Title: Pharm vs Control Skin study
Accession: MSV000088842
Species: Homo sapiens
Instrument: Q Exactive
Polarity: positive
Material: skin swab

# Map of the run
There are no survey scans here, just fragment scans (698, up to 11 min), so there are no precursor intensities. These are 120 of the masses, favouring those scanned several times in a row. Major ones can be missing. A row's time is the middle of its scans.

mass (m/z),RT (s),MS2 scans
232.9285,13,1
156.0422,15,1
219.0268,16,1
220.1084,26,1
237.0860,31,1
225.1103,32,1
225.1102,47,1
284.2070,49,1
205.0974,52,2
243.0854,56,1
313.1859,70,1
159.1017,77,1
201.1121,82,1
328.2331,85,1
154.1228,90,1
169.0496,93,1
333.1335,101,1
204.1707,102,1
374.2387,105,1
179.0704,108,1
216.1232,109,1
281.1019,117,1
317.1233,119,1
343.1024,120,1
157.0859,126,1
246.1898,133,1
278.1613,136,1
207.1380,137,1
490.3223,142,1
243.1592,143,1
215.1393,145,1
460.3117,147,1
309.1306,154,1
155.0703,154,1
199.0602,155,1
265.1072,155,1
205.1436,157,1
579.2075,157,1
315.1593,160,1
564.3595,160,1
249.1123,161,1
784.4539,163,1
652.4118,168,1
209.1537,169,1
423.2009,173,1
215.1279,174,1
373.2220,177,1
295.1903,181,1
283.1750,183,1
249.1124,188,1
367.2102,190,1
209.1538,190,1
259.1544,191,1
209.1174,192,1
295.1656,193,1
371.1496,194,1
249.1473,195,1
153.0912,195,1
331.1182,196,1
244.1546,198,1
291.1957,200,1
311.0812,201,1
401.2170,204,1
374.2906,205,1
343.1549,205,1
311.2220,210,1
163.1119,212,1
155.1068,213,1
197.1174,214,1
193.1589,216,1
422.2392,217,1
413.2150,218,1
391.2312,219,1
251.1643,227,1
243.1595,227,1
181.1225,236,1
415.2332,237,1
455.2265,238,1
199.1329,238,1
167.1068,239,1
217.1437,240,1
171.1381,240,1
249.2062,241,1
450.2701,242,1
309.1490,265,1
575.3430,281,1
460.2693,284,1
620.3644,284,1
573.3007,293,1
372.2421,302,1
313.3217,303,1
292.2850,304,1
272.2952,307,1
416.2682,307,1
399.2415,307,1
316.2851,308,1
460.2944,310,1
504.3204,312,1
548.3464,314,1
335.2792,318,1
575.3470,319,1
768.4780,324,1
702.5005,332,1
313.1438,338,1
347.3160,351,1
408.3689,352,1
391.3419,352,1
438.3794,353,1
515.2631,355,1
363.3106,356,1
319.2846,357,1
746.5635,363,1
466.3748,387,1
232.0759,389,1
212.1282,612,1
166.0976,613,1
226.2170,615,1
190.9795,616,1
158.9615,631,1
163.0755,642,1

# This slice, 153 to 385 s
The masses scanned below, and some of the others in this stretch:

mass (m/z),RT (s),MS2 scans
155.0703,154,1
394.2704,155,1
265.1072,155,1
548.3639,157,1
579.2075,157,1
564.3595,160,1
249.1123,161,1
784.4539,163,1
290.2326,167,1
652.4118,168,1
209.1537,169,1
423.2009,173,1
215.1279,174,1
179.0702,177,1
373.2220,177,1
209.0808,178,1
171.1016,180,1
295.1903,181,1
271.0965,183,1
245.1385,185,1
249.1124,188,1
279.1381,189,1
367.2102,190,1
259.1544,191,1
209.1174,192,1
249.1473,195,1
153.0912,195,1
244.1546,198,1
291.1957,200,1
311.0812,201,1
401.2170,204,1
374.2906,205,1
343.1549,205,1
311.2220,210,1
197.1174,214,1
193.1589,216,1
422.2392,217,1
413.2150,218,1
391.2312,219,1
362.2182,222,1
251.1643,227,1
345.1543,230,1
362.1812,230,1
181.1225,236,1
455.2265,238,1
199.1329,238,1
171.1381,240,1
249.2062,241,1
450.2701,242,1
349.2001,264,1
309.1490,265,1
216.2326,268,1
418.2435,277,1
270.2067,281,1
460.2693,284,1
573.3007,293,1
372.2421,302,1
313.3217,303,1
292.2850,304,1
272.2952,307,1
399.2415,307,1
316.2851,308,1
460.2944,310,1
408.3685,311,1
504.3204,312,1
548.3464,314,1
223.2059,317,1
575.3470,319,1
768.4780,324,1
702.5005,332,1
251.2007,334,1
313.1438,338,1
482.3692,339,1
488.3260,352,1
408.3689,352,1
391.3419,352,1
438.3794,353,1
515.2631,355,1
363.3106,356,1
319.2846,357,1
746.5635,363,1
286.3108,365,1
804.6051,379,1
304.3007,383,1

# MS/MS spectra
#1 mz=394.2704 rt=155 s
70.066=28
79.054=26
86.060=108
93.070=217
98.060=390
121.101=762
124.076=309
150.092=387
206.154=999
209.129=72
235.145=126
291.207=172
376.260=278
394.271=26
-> Best ion formula, uncertain: C21H36N3O4+.
Fragment ions: 86.060: C4H8NO+; 93.070: C7H9+; 98.060: C5H8NO+; 121.101: C9H13+; 124.076: C7H10NO+; 150.092: C9H12NO+; 206.154: C13H20NO+; 209.129: C11H17N2O2+; 235.145: C13H19N2O2+; 291.207: C17H27N2O2+; 376.260: C21H34N3O3+ loss of H2O; 394.271: C21H36N3O4+ (precursor)

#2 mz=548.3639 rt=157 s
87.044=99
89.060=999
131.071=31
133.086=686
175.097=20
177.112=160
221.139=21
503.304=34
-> Ion C24H54NO12+, likely [M+NH4]+ of C24H50O12; structure open.
Fragment ions: 87.044: C4H7O2+; 89.060: C4H9O2+; 133.086: C6H13O3+; 177.112: C8H17O4+
Ranked candidates for C24H50O12 [M+NH4]+: CCOCCOCCOCCOCCOCCOCCOCCOCCOCCOCCOCCO (in silico) 0.13; none of these 0.87

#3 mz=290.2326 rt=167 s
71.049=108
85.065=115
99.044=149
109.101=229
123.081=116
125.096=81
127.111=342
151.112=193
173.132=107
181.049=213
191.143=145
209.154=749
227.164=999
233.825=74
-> Best ion formula, uncertain: C15H32NO4+.
Fragment ions: 71.049: C4H7O+; 85.065: C5H9O+; 99.044: C5H7O2+; 109.101: C8H13+; 123.081: C8H11O+; 125.096: C8H13O+; 127.111: C8H15O+; 151.112: C10H15O+; 173.132: C13H17+; 191.143: C13H19O+; 209.154: C13H21O2+; 227.164: C13H23O3+

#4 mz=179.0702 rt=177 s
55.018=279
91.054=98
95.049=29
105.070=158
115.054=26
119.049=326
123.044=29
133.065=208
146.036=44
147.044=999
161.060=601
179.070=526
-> Neutral formula C10H10O3 ([M+H]+); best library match Coniferyl aldehyde, SMILES COc1cc(C=CC=O)ccc1O.
Fragment ions: 55.018: C3H3O+; 91.054: C7H7+ benzyl/tropylium; 95.049: C6H7O+ loss of C4H4O2; 105.070: C8H9+ loss of C2H2O3; 115.054: C9H7+ loss of CH2O2 + H2O; 119.049: C8H7O+ loss of C2H4O2; 123.044: C7H7O2+ from *c1ccc(O)c(OC)c1; 133.065: C9H9O+ loss of CH2O2; 147.044: C9H7O2+ coumaroyl acylium; 161.060: C10H9O2+ loss of H2O; 179.070: C10H11O3+ (precursor)

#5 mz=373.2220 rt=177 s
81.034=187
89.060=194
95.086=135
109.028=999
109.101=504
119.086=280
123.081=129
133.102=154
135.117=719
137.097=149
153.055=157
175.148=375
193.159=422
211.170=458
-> Ion C19H33O7+, likely [M+H]+ of C19H32O7; structure open.
Fragment ions: 81.034: C5H5O+; 89.060: C4H9O2+; 95.086: C7H11+; 109.028: C6H5O2+; 109.101: C8H13+; 119.086: C9H11+; 123.081: C8H11O+; 133.102: C10H13+; 135.117: C10H15+; 137.097: C9H13O+; 153.055: C8H9O3+; 175.148: C13H19+; 193.159: C13H21O+; 211.170: C13H23O2+

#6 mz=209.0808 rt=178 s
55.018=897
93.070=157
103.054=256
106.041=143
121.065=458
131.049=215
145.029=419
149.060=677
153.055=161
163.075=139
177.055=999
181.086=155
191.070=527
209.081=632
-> Neutral formula C11H12O4 ([M+H]+); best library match Sinapaldehyde, SMILES COc1cc(C=CC=O)cc(OC)c1O.
Fragment ions: 55.018: C3H3O+; 93.070: C7H9+; 103.054: C8H7+; 121.065: C8H9O+ loss of C3H4O3; 131.049: C9H7O+ loss of C2H6O3; 145.029: C9H5O2+; 149.060: C9H9O2+ loss of C2H4O2; 153.055: C8H9O3+ from *c1cc(OC)c(O)c(OC)c1; 177.055: C10H9O3+ feruloyl acylium; 191.070: C11H11O3+ loss of H2O; 209.081: C11H13O4+ (precursor)

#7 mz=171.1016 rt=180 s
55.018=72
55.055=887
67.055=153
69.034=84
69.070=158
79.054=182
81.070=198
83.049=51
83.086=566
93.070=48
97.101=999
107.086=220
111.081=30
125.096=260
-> Composition C9H15O3+; not identified further. Class: Lactones.
Fragment ions: 55.018: C3H3O+; 55.055: C4H7+; 67.055: C5H7+; 69.034: C4H5O+; 69.070: C5H9+; 79.054: C6H7+ loss of C3H8O3; 81.070: C6H9+ loss of C3H6O3; 83.049: C5H7O+ loss of C4H8O2; 83.086: C6H11+ loss of C3H4O3; 93.070: C7H9+ loss of C2H6O3; 97.101: C7H13+ loss of C2H2O3; 107.086: C8H11+ loss of CH2O2 + H2O; 125.096: C8H13O+ loss of CH2O2

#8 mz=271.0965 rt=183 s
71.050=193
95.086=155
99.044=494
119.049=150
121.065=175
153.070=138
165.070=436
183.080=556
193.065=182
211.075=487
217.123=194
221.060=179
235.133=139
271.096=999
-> Ion C16H15O4+, likely [M+H]+ of C16H14O4; structure open.
Fragment ions: 71.050: C4H7O+; 99.044: C5H7O2+; 119.049: C8H7O+; 121.065: C8H9O+; 153.070: C12H9+; 165.070: C13H9+; 183.080: C13H11O+ loss of C3H4O3; 193.065: C14H9O+ loss of C2H6O3; 211.075: C14H11O2+ loss of C2H4O2; 221.060: C15H9O2+; 271.096: C16H15O4+ (precursor)
Ranked candidates for C16H14O4 [M+H]+: COc1cc(C=Cc2ccc(O)c(C=O)c2)ccc1O 0.12; COc1cc(C=Cc2ccc(O)cc2)cc(C=O)c1O (in silico) 0.05; none of these 0.83

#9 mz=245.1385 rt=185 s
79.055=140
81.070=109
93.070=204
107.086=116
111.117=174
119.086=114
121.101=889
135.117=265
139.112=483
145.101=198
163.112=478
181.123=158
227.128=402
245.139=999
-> Ion C12H21O5+, likely [M+H]+ of C12H20O5; structure open.
Fragment ions: 79.055: C6H7+; 81.070: C6H9+; 93.070: C7H9+; 107.086: C8H11+; 111.117: C8H15+; 119.086: C9H11+; 121.101: C9H13+; 135.117: C10H15+; 139.112: C9H15O+; 145.101: C11H13+; 163.112: C11H15O+; 181.123: C11H17O2+ loss of CH2O2 + H2O; 227.128: C12H19O4+ loss of H2O; 245.139: C12H21O5+ (precursor)
Ranked candidates for C12H20O5 [M+H]+: Pandangolide 1a, CC1CCCCCC(O)C(=O)C(O)CC(=O)O1 0.09; 6-[5-(carboxymethyl)oxolan-2-yl]hexanoic acid, O=C(O)CCCCCC1CCC(CC(=O)O)O1 0.05; O=C(O)CCCCCCCC1OC(=O)CC1O 0.03; none of these 0.83

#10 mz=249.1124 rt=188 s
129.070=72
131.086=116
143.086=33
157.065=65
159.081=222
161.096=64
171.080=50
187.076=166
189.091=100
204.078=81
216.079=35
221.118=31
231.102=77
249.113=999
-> Composition C14H17O4+; not identified further.
Fragment ions: 129.070: C10H9+; 131.086: C10H11+; 143.086: C11H11+; 157.065: C11H9O+ loss of C3H8O3; 159.081: C11H11O+ loss of C3H6O3; 161.096: C11H13O+ loss of C3H4O3; 171.080: C12H11O+ loss of C2H6O3; 187.076: C12H11O2+ loss of C2H6O2; 189.091: C12H13O2+ loss of C2H4O2; 204.078: C12H12O3+•; 216.079: C13H12O3+•; 221.118: C13H17O3+ loss of CO; 231.102: C14H15O3+ loss of H2O; 249.113: C14H17O4+ (precursor)

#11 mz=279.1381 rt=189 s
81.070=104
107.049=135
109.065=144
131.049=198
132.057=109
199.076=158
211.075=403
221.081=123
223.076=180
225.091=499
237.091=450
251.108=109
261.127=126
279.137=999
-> Composition C19H19O2+; not identified further.
Fragment ions: 81.070: C6H9+; 107.049: C7H7O+; 109.065: C7H9O+; 131.049: C9H7O+; 132.057: C9H8O+•; 199.076: C13H11O2+ loss of C6H8; 211.075: C14H11O2+ loss of C5H8; 223.076: C15H11O2+ loss of C4H8; 225.091: C15H13O2+ loss of C4H6; 237.091: C16H13O2+ loss of C3H6; 261.127: C19H17O+ loss of H2O; 279.137: C19H19O2+ (precursor)

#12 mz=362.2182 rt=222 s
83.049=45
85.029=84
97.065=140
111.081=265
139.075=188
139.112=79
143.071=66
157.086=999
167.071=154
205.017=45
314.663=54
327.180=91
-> Ion C17H32NO7+, likely [M+NH4]+ of C17H28O7; structure open.
Fragment ions: 83.049: C5H7O+; 85.029: C4H5O2+; 97.065: C6H9O+; 111.081: C7H11O+; 139.075: C8H11O2+; 139.112: C9H15O+; 143.071: C7H11O3+; 157.086: C8H13O3+; 167.071: C9H11O3+; 327.180: C17H27O6+ loss of H2O + NH3
Ranked candidates for C17H28O7 [M+NH4]+: Monic acid A, CC(=CC(=O)O)CC1OCC(CC2OC2C(C)C(C)O)C(O)C1O 0.27; none of these 0.73

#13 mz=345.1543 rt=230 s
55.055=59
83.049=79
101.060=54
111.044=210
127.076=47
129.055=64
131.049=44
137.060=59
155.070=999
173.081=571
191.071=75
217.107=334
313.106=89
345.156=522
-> Composition C16H25O8+; not identified further.
Fragment ions: 55.055: C4H7+; 83.049: C5H7O+; 101.060: C5H9O2+; 111.044: C6H7O2+; 127.076: C7H11O2+; 129.055: C6H9O3+; 131.049: C9H7O+; 137.060: C8H9O2+; 155.070: C8H11O3+; 173.081: C8H13O4+; 217.107: C10H17O5+; 345.156: C16H25O8+ (precursor)

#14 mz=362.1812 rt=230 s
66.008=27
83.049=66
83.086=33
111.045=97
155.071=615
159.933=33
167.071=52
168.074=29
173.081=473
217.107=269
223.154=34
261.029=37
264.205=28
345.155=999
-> [M+NH4]+ of C16H24O8; best candidate, uncertain: 1,4,11,14-tetraoxacycloicosane-5,10,15,20-tetrone, O=C1CCCCC(=O)OCCOC(=O)CCCCC(=O)OCCO1.
Fragment ions: 83.049: C5H7O+; 111.045: C6H7O2+; 155.071: C8H11O3+; 167.071: C9H11O3+; 173.081: C8H13O4+; 217.107: C10H17O5+; 345.155: C16H25O8+ loss of NH3
Ranked candidates for C16H24O8 [M+NH4]+: 1,4,11,14-tetraoxacycloicosane-5,10,15,20-tetrone, O=C1CCCCC(=O)OCCOC(=O)CCCCC(=O)OCCO1 0.54; 1,6,11,16-tetraoxacycloicosane-2,5,12,15-tetrone, O=C1CCC(=O)OCCCCOC(=O)CCC(=O)OCCCCO1 0.03; none of these 0.43

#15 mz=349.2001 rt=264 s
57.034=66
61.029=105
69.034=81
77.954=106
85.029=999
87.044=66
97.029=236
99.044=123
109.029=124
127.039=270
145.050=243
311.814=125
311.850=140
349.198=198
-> Fragments with one fitting formula: 145.050 C6H9O4+, 127.039 C6H7O3+, 109.029 C6H5O2+, 99.044 C5H7O2+, 97.029 C5H5O2+, 87.044 C4H7O2+, 85.029 C4H5O2+, 69.034 C4H5O+, 61.029 C2H5O2+. Candidate ion formulas, none certain: C20H29O5+, score 0.35. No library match.

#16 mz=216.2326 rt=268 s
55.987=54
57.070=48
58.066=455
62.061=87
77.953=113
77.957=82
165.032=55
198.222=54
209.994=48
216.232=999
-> Ion C13H30NO+, likely [M+H]+ of C13H29NO; structure open.
Fragment ions: 57.070: C4H9+; 58.066: C3H8N+; 62.061: C2H8NO+; 198.222: C13H28N+ loss of H2O; 216.232: C13H30NO+ (precursor)

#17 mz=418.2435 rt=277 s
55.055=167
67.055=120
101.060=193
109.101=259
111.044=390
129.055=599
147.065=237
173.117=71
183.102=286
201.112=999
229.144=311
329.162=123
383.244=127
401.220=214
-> Composition C20H36NO8+; not identified further.
Fragment ions: 55.055: C4H7+; 67.055: C5H7+; 101.060: C5H9O2+; 109.101: C8H13+; 111.044: C6H7O2+; 129.055: C6H9O3+; 147.065: C6H11O4+; 173.117: C9H17O3+; 183.102: C10H15O3+; 201.112: C10H17O4+; 229.144: C12H21O4+

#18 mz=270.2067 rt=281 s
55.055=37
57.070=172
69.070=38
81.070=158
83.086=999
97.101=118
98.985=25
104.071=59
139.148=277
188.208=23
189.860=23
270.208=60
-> Composition C15H28NO3+; not identified further. Class: Carboxylic acids and derivatives.
Fragment ions: 57.070: C4H9+; 81.070: C6H9+; 83.086: C6H11+; 97.101: C7H13+; 104.071: C4H10NO2+; 139.148: C10H19+; 270.208: C15H28NO3+ (precursor)

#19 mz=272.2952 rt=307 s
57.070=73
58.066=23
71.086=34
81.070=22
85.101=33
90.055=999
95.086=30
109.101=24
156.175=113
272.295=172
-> Best ion formula, uncertain: C17H38NO+. Some main peaks are unassigned, so the spectrum may be mixed.

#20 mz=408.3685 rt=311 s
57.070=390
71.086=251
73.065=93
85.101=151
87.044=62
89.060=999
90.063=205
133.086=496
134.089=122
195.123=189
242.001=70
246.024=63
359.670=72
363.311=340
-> Ion C22H50NO5+, likely [M+NH4]+ of C22H46O5; structure open.
Fragment ions: 57.070: C4H9+; 71.086: C5H11+; 73.065: C4H9O+; 85.101: C6H13+; 87.044: C4H7O2+; 195.123: C8H19O5+; 363.311: C20H43O5+ loss of C2H7N
Ranked candidates for C22H46O5 [M+NH4]+: 2-[2-[2-(2-tetradecoxyethoxy)ethoxy]ethoxy]ethanol, CCCCCCCCCCCCCCOCCOCCOCCOCCO 0.53; none of these 0.47

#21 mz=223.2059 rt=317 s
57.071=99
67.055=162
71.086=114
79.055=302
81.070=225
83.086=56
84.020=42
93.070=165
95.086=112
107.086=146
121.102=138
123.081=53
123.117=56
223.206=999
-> Ion C15H27O+, likely [M+H]+ of C15H26O; structure open.
Fragment ions: 57.071: C4H9+; 67.055: C5H7+; 71.086: C5H11+; 79.055: C6H7+; 81.070: C6H9+; 83.086: C6H11+; 93.070: C7H9+; 95.086: C7H11+; 107.086: C8H11+; 121.102: C9H13+; 123.081: C8H11O+; 123.117: C9H15+; 223.206: C15H27O+ (precursor)
Ranked candidates for C15H26O [M+H]+: nerolidol, C=CC(C)(O)CCC=C(C)CCC=C(C)C 0.11; Bisabolol, CC(C)=CCCC(C)(O)C1CC=C(C)CC1 0.09; none of these 0.80

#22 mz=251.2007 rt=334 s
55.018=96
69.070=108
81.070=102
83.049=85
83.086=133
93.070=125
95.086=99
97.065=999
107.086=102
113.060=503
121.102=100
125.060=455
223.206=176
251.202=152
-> Composition C16H27O2+; not identified further.
Fragment ions: 55.018: C3H3O+; 69.070: C5H9+; 81.070: C6H9+; 83.049: C5H7O+; 83.086: C6H11+; 93.070: C7H9+; 95.086: C7H11+; 97.065: C6H9O+; 107.086: C8H11+; 113.060: C6H9O2+; 121.102: C9H13+; 125.060: C7H9O2+; 223.206: C15H27O+ loss of CO; 251.202: C16H27O2+ (precursor)

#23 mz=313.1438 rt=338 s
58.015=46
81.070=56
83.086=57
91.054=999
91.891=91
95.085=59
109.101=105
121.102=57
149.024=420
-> [M+H]+ of C19H20O4: Benzyl butyl phthalate, CCCCOC(=O)c1ccccc1C(=O)OCc1ccccc1, or an isomer much like it. Class: Benzene and substituted derivatives.
Fragment ions: 81.070: C6H9+; 83.086: C6H11+; 91.054: C7H7+; 95.085: C7H11+; 109.101: C8H13+; 121.102: C9H13+; 149.024: C8H5O3+

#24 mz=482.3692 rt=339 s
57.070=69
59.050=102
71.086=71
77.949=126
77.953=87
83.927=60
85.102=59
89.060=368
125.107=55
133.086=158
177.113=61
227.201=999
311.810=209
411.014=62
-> Ion C24H52NO8+, likely [M+NH4]+ of C24H48O8; structure open.
Fragment ions: 57.070: C4H9+; 59.050: C3H7O+; 71.086: C5H11+; 85.102: C6H13+; 89.060: C4H9O2+; 133.086: C6H13O3+; 177.113: C8H17O4+; 227.201: C14H27O2+
Ranked candidates for C24H48O8 [M+NH4]+: CCCCCCCCCCCC(=O)OCCOCCOCCOCCOCCOCCO 0.52; none of these 0.48

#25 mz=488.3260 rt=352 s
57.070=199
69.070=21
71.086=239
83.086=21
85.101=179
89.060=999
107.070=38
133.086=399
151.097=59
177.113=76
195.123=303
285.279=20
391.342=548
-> Likely CCCCCCCCCCCCCCOCCOCCOCCOCCOS(=O)(=O)O or a close isomer (C22H46O8S, [M+NH4]+).
Fragment ions: 57.070: C4H9+; 71.086: C5H11+; 85.101: C6H13+; 89.060: C4H9O2+; 133.086: C6H13O3+; 151.097: C6H15O4+; 177.113: C8H17O4+; 195.123: C8H19O5+; 391.342: C22H47O5+ loss of H3NO3S

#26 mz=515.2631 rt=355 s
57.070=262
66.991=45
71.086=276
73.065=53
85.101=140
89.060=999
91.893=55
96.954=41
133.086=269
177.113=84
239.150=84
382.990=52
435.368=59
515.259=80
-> Appears at about the same time as scan 25, and the two masses fit one molecule, C22H46O8S, as [M+NH4]+ there and [M+2Na-H]+ here. From this scan alone: Fragments with one fitting formula: 133.086 C6H13O3+, 89.060 C4H9O2+, 85.101 C6H13+, 73.065 C4H9O+, 71.086 C5H11+, 57.070 C4H9+. Possible markers: 133.086 (polyethylene glycol unit), 89.060 (polyethylene glycol unit). Candidate ion formulas, none certain: C29H39O8+, score 0.20; C22H44O11P+, score 0.08. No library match.

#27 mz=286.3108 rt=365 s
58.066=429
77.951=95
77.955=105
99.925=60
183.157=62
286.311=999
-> Ion C18H40NO+, likely [M+H]+ of C18H39NO; structure open.
Fragment ions: 58.066: C3H8N+; 286.311: C18H40NO+ (precursor)

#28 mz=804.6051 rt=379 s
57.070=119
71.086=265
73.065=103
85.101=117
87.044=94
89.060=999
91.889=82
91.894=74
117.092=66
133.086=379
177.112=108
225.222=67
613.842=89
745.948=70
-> Ion C40H86NO14+, likely [M+NH4]+ of C40H82O14; structure open. Class: Organooxygen compounds.
Fragment ions: 57.070: C4H9+; 71.086: C5H11+; 73.065: C4H9O+; 85.101: C6H13+; 87.044: C4H7O2+; 89.060: C4H9O2+; 117.092: C6H13O2+; 133.086: C6H13O3+; 177.112: C8H17O4+; 225.222: C15H29O+
Ranked candidates for C40H82O14 [M+NH4]+: CCCCCCCCCCCCCCOCCOCCOCCOCCOCCOCCOCCOCCOCCOCCOCCOCCOCCO 0.51; none of these 0.49

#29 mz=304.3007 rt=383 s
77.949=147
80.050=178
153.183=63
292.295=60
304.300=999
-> Tentatively Cetylpyridinium, CCCCCCCCCCCCCCCC[n+]1ccccc1 or a related isomer (C21H38N, [M]+).

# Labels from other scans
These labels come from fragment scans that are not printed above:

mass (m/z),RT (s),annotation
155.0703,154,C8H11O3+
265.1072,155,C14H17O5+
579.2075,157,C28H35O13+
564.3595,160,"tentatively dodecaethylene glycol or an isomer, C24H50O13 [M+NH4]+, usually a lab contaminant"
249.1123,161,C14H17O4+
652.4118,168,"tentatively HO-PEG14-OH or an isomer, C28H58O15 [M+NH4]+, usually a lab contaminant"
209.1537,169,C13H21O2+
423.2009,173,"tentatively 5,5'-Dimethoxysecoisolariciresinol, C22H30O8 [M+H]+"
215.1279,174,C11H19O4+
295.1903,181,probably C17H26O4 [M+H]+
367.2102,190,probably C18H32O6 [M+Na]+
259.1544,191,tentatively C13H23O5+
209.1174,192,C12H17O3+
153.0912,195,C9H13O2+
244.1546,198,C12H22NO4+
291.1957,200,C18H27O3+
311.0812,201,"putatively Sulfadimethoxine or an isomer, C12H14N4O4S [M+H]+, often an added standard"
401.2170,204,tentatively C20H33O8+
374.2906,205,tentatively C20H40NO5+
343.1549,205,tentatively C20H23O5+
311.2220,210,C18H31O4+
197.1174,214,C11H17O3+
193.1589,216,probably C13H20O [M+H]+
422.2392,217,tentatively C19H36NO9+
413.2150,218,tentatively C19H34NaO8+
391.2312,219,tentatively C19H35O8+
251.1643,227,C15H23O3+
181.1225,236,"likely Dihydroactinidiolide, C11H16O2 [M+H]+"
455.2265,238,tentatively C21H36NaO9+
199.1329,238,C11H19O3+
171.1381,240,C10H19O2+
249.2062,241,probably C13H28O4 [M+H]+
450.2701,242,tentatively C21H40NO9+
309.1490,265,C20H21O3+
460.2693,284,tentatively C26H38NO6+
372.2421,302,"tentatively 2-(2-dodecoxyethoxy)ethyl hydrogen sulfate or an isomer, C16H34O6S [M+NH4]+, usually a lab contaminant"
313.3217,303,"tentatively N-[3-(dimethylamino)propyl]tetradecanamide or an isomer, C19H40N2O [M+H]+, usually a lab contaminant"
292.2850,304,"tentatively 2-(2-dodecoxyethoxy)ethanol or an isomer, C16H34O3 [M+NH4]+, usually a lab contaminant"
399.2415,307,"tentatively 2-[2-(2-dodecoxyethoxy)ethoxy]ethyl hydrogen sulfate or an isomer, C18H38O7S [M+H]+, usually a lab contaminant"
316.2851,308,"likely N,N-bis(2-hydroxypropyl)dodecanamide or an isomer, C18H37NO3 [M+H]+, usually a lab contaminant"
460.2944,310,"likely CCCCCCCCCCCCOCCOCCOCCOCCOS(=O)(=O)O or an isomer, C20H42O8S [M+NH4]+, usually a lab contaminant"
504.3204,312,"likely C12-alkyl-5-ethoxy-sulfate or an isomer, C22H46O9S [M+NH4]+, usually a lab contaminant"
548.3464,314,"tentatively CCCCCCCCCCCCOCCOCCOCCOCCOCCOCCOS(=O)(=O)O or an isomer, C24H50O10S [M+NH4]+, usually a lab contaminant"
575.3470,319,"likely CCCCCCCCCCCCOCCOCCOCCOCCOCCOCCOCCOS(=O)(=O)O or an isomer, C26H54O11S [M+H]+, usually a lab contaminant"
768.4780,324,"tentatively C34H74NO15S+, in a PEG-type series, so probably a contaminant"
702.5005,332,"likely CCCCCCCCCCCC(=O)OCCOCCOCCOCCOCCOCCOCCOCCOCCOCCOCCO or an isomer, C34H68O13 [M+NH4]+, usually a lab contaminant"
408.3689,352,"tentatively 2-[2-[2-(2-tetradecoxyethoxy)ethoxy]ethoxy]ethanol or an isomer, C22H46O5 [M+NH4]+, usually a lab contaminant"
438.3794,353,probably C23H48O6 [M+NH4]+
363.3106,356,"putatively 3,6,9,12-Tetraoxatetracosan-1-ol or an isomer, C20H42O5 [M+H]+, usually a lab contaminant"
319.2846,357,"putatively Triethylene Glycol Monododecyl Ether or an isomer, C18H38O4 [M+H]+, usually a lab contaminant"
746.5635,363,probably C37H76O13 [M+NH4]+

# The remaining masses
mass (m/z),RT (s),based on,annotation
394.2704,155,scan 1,tentatively C21H36N3O4+
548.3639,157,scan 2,"probably C24H50O12 [M+NH4]+, in a PEG-type series, so probably a contaminant"
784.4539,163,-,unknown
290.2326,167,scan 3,tentatively C15H32NO4+
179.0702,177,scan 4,"putatively Coniferyl aldehyde, C10H10O3 [M+H]+"
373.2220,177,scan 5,probably C19H32O7 [M+H]+
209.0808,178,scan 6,"putatively Sinapaldehyde, C11H12O4 [M+H]+"
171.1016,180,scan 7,C9H15O3+
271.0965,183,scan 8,probably C16H14O4 [M+H]+
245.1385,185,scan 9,probably C12H20O5 [M+H]+
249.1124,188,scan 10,C14H17O4+
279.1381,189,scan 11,C19H19O2+
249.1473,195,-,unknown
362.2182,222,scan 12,probably C17H28O7 [M+NH4]+
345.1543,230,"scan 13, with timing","probably [M+H]+ of the molecule that gives 362.1812 (C16H24O8), usually a lab contaminant"
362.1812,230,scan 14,"tentatively 1,4,11,14-tetraoxacycloicosane-5,10,15,20-tetrone, C16H24O8 [M+NH4]+, usually a lab contaminant"
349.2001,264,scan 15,unknown
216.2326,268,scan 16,probably C13H29NO [M+H]+
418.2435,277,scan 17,C20H36NO8+
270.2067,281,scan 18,C15H28NO3+
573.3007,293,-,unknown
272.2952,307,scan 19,tentatively C17H38NO+ (the spectrum may be mixed)
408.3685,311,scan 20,probably C22H46O5 [M+NH4]+
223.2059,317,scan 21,probably C15H26O [M+H]+
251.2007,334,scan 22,C16H27O2+
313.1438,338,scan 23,"Benzyl butyl phthalate or an isomer, C19H20O4 [M+H]+, usually a lab contaminant"
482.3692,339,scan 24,probably C24H48O8 [M+NH4]+
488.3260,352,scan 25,"likely CCCCCCCCCCCCCCOCCOCCOCCOCCOS(=O)(=O)O or an isomer, C22H46O8S [M+NH4]+, usually a lab contaminant"
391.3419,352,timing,"probably [M+H]+ of the molecule that gives 408.3689 (C22H46O5), usually a lab contaminant"
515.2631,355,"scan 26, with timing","probably [M+2Na-H]+ of the molecule that gives 488.3260 (likely CCCCCCCCCCCCCCOCCOCCOCCOCCOS(=O)(=O)O or an isomer), usually a lab contaminant"
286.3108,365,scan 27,probably C18H39NO [M+H]+
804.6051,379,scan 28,"probably C40H82O14 [M+NH4]+, in a PEG-type series, so probably a contaminant"
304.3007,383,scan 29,"tentatively Cetylpyridinium or an isomer, C21H38N [M]+, usually a lab contaminant"

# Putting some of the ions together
- At 230 s, 2 masses probably come from one molecule, tentatively 1,4,11,14-tetraoxacycloicosane-5,10,15,20-tetrone (C16H24O8), usually a lab contaminant: 362.1812 [M+NH4]+ and 345.1543 [M+H]+.
- At 352 s, 2 masses probably come from one molecule, likely CCCCCCCCCCCCCCOCCOCCOCCOCCOS(=O)(=O)O or an isomer (C22H46O8S), usually a lab contaminant: 488.3260 [M+NH4]+ and 515.2631 [M+2Na-H]+.
- At 352 s, 2 masses probably come from one molecule, tentatively 2-[2-[2-(2-tetradecoxyethoxy)ethoxy]ethoxy]ethanol or an isomer (C22H46O5), usually a lab contaminant: 408.3689 [M+NH4]+ and 391.3419 [M+H]+.